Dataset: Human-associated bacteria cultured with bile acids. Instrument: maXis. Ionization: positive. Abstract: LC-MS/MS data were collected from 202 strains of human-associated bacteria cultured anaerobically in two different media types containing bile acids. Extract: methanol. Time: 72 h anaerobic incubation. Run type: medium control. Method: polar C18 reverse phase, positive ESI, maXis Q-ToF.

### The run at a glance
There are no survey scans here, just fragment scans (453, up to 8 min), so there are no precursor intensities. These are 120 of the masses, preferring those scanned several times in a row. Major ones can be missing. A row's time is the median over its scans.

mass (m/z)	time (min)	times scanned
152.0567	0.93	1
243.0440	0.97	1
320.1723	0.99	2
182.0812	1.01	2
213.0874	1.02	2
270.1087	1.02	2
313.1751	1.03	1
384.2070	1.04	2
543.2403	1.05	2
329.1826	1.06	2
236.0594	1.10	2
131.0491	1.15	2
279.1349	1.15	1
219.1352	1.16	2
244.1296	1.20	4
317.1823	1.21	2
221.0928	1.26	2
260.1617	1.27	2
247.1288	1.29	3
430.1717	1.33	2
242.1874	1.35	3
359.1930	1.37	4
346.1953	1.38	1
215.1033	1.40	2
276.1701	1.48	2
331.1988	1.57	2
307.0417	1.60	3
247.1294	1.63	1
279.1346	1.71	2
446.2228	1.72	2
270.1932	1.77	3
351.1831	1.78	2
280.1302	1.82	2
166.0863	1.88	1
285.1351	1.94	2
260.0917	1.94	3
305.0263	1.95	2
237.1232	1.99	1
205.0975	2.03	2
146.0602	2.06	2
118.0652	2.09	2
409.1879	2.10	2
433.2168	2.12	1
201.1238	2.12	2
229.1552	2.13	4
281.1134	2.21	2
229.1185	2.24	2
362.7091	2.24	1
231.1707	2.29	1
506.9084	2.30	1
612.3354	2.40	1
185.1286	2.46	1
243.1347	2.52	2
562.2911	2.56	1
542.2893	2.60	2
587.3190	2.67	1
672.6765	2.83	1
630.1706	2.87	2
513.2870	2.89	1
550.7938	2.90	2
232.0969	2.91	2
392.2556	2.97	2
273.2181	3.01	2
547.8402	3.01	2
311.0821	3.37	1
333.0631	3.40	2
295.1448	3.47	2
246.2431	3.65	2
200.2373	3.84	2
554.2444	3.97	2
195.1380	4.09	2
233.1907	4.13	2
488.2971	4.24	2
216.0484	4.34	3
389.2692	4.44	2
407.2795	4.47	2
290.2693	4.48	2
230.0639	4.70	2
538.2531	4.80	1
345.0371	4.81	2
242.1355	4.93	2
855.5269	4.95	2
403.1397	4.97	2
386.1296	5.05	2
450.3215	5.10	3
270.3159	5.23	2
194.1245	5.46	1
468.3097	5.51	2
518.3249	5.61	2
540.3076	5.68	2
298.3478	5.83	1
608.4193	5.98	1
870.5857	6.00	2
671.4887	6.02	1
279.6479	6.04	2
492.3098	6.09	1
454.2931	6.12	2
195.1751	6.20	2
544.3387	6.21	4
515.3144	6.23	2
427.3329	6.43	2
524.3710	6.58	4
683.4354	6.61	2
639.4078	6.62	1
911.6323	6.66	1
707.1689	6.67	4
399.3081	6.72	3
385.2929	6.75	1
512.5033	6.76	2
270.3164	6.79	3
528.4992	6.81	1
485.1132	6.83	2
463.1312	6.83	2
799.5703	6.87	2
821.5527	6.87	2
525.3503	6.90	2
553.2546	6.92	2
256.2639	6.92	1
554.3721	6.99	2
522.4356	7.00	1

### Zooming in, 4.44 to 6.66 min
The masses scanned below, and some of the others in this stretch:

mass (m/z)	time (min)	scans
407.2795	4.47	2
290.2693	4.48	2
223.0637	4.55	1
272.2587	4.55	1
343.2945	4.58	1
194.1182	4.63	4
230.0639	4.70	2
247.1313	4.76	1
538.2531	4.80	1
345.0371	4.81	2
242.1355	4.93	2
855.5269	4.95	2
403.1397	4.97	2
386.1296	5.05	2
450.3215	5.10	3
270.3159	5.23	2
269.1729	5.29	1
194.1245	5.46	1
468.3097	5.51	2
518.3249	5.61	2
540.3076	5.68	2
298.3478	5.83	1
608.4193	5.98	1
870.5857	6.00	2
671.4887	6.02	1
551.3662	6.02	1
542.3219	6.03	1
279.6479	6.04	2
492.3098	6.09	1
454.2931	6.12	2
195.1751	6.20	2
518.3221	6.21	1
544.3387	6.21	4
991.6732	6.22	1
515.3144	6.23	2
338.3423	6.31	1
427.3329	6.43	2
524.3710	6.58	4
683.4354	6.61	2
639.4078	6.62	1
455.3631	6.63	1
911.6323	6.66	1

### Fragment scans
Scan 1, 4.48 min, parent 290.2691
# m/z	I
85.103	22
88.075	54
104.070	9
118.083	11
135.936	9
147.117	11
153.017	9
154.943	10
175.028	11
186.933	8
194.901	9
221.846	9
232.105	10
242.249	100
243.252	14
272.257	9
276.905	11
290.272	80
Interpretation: Tentative formulas, best first: C16H36NO3+, score 0.72. Under C16H36NO3+: assigned product ions: 272.257 C16H34NO2+, 242.249 C15H32NO+, 147.117 C11H15+, 104.070 C4H10NO2+, 88.075 C4H10NO+.

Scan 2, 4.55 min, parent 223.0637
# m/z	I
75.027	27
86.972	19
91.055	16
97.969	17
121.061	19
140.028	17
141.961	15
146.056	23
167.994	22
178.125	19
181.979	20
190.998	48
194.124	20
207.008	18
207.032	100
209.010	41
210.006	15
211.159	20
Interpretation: Tentative composition C9H19S3+. A better scan would help confirm this. Much of the strong signal is not assigned to this ion.

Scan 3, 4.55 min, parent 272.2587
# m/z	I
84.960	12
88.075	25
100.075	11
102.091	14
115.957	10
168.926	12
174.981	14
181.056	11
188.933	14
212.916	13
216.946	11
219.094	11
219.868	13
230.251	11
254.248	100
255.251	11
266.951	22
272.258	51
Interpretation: Ion formula C16H34NO2+; adduct and structure open.

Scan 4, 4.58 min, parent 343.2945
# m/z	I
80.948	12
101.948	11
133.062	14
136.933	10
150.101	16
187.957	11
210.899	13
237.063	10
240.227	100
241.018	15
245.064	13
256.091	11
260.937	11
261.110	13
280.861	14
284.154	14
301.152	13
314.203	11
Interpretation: Tentative composition C19H39N2O3+. Much of the strong signal is not assigned to this ion.

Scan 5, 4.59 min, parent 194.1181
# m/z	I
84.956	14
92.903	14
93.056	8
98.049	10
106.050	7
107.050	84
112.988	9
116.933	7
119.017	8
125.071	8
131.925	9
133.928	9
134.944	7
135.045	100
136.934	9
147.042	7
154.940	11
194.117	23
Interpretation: Ion formula C11H16NO2+; adduct and structure open.

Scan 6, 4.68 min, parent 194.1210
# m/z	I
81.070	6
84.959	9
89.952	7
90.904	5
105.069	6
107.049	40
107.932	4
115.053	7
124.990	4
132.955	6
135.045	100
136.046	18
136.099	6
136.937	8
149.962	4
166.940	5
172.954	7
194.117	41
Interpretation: No annotation.

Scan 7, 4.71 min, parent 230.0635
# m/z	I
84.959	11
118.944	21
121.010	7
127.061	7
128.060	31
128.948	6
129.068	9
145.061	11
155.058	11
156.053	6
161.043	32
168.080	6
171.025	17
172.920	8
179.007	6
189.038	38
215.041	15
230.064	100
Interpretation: Tentative composition C13H12NOS+. A better scan would help confirm this.

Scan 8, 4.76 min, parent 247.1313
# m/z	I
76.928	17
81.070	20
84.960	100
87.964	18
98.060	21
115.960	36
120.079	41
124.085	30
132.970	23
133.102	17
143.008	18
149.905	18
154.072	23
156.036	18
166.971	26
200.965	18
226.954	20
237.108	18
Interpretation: Small ions: 133.102 C10H13+, 98.060 C5H8NO+, 81.070 C6H9+.

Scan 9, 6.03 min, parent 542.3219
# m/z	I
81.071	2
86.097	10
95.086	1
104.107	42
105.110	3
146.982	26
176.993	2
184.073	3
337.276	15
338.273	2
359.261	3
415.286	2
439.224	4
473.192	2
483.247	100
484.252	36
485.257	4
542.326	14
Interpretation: C26H50NNaO7P+; most likely C26H50NO7P as [M+Na]+. No structure assigned. (p = 0.99). Likely class: Glycerophospholipids.
Fragment ions:
483.247: C23H41NaO7P+ (C3H9N lost)
439.224: C21H37NaO6P+
337.276: C24H35N+•
146.982: C2H5NaO4P+
104.107: C5H14NO+
86.097: C5H12N+

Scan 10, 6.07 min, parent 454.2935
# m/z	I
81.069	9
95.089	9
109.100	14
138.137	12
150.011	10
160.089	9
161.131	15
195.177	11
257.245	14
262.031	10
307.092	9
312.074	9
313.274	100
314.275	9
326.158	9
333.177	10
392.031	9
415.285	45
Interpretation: LPE 16:0, C21H44NO7P, [M+H]+; lysophosphatidylethanolamine by its class-specific fragments. Branching and the place of the chain on the backbone are not determined.
Fragment ions:
313.274: C19H37O3+
81.069: C6H9+

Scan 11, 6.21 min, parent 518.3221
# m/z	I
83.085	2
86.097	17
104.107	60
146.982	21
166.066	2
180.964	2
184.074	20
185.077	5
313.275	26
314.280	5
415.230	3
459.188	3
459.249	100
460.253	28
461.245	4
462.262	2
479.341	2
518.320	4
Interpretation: [M+Na]+ of C24H50NO7P. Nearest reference: LPC 16:0; the fit is partial. Belongs to lysophosphatidylcholine.
Fragment ions:
518.320: precursor
459.249: C21H41NaO7P+ (C3H9N lost)
313.275: C19H37O3+
146.982: C2H5NaO4P+
104.107: C5H14NO+
86.097: C5H12N+

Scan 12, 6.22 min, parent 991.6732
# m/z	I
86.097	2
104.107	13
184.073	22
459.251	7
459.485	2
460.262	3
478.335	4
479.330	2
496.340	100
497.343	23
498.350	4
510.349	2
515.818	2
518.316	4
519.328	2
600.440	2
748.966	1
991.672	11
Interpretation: Appears at about the same time as scan 11, and the two masses fit one molecule, C24H50NO7P, as [M+Na]+ there and [2M+H]+ here. So this ion is probably C48H101N2O14P2+.
Fragment ions:
991.672: precursor
184.073: C5H15NO4P+
104.107: C5H14NO+

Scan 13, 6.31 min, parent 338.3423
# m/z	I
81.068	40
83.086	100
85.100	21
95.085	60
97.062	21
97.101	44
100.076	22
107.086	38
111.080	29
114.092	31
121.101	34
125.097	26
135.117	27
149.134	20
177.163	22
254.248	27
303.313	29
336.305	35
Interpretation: Ion formula C22H44NO+; adduct and structure open. (p = 0.98).
Fragment ions:
254.248: C16H32NO+ (C6H12 lost)
177.163: C13H21+
135.117: C10H15+
125.097: C8H13O+
121.101: C9H13+
111.080: C7H11O+
107.086: C8H11+
100.076: C5H10NO+
97.101: C7H13+
95.085: C7H11+
83.086: C6H11+

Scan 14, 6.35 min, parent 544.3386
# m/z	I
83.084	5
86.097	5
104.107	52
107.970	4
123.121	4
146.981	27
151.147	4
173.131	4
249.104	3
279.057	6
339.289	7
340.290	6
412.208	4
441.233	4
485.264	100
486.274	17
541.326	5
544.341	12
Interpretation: [M+Na]+ of C26H52NO7P. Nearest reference: LPC 18:1; the fit is partial. Class: lysophosphatidylcholine.
Fragment ions:
544.341: precursor
485.264: C23H43NaO7P+ (C3H9N lost)
339.289: C21H39O3+
104.107: C5H14NO+
86.097: C5H12N+

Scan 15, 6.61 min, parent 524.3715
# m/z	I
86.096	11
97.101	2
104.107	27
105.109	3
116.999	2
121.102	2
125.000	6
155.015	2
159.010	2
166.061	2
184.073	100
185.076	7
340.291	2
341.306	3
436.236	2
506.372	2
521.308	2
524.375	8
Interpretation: Fragments are those of a lysophosphatidylcholine. Mass fits LPC 18:0, C26H54NO7P, as [M+H]+.
Fragment ions:
524.375: precursor
184.073: C5H15NO4P+
125.000: C2H6O4P+
104.107: C5H14NO+
86.096: C5H12N+

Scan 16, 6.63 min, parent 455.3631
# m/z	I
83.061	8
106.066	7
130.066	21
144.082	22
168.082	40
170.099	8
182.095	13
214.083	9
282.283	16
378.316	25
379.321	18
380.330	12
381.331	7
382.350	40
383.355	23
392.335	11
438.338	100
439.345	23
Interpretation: C29H47N2O2+; most likely C29H46N2O2 as [M+H]+. No structure assigned. (p = 0.93).
Fragment ions:
439.345: C29H45NO2+•
438.338: C29H44NO2+ (NH3 lost)
383.355: C27H45N+•
380.330: C27H42N+ (C2H5NO2 lost)
379.321: C27H41N+•
378.316: C27H40N+ (C2H7NO2 lost)
168.082: C12H10N+
106.066: C7H8N+
83.061: C4H7N2+
Ranked candidates for C29H46N2O2 [M+H]+:
CCCCCCCCCCCCCCCCCC1NC(C(=O)O)Cc2c1[nH]c1ccccc21 (in silico) (0.20)
something else (0.80)

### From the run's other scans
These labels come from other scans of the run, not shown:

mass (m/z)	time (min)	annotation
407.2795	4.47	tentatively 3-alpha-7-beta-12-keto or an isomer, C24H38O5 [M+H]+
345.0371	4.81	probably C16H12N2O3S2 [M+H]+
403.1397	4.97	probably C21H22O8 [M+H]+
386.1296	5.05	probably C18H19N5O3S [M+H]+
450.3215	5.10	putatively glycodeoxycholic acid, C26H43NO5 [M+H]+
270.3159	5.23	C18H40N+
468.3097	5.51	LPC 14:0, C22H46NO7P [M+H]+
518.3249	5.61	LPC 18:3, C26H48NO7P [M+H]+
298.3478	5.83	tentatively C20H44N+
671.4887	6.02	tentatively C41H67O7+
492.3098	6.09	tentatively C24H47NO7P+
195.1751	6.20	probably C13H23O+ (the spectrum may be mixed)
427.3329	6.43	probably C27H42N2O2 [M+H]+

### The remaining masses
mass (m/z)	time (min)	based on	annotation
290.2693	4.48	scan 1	unlabelled
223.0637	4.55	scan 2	tentatively C9H19S3+ (the spectrum may be mixed)
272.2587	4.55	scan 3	probably C16H34NO2+
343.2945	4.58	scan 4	tentatively C19H39N2O3+ (the spectrum may be mixed)
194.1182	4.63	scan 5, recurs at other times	probably C11H16NO2+ (perhaps background, or a peak's tail)
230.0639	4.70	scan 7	tentatively C13H12NOS+
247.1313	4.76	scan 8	unlabelled
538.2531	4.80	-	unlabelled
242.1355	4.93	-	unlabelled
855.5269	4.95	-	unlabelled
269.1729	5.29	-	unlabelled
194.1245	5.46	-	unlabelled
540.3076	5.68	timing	probably [M+Na]+ of the molecule that gives 518.3249 (LPC 18:3)
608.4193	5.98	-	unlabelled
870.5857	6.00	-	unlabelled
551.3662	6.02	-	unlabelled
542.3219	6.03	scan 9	probably C26H50NO7P [M+Na]+
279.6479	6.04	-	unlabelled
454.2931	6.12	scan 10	LPE 16:0, C21H44NO7P [M+H]+
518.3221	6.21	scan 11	tentatively LPC 16:0 or an isomer, C24H50NO7P [M+Na]+
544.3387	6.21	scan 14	tentatively LPC 18:1 or an isomer, C26H52NO7P [M+Na]+
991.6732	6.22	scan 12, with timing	probably [2M+H]+ of the molecule that gives 518.3221 (tentatively LPC 16:0 or an isomer)
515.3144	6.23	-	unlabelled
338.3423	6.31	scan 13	C22H44NO+
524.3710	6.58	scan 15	LPC 18:0, C26H54NO7P [M+H]+
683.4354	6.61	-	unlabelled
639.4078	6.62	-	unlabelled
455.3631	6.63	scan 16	probably C29H46N2O2 [M+H]+
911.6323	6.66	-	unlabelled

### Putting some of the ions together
- At 5.61 min, 2 masses probably come from one molecule, LPC 18:3 (C26H48NO7P): 518.3249 [M+H]+ and 540.3076 [M+Na]+.
- At 6.21 min, 2 masses probably come from one molecule, tentatively LPC 16:0 or an isomer (C24H50NO7P): 518.3221 [M+Na]+ and 991.6732 [2M+H]+.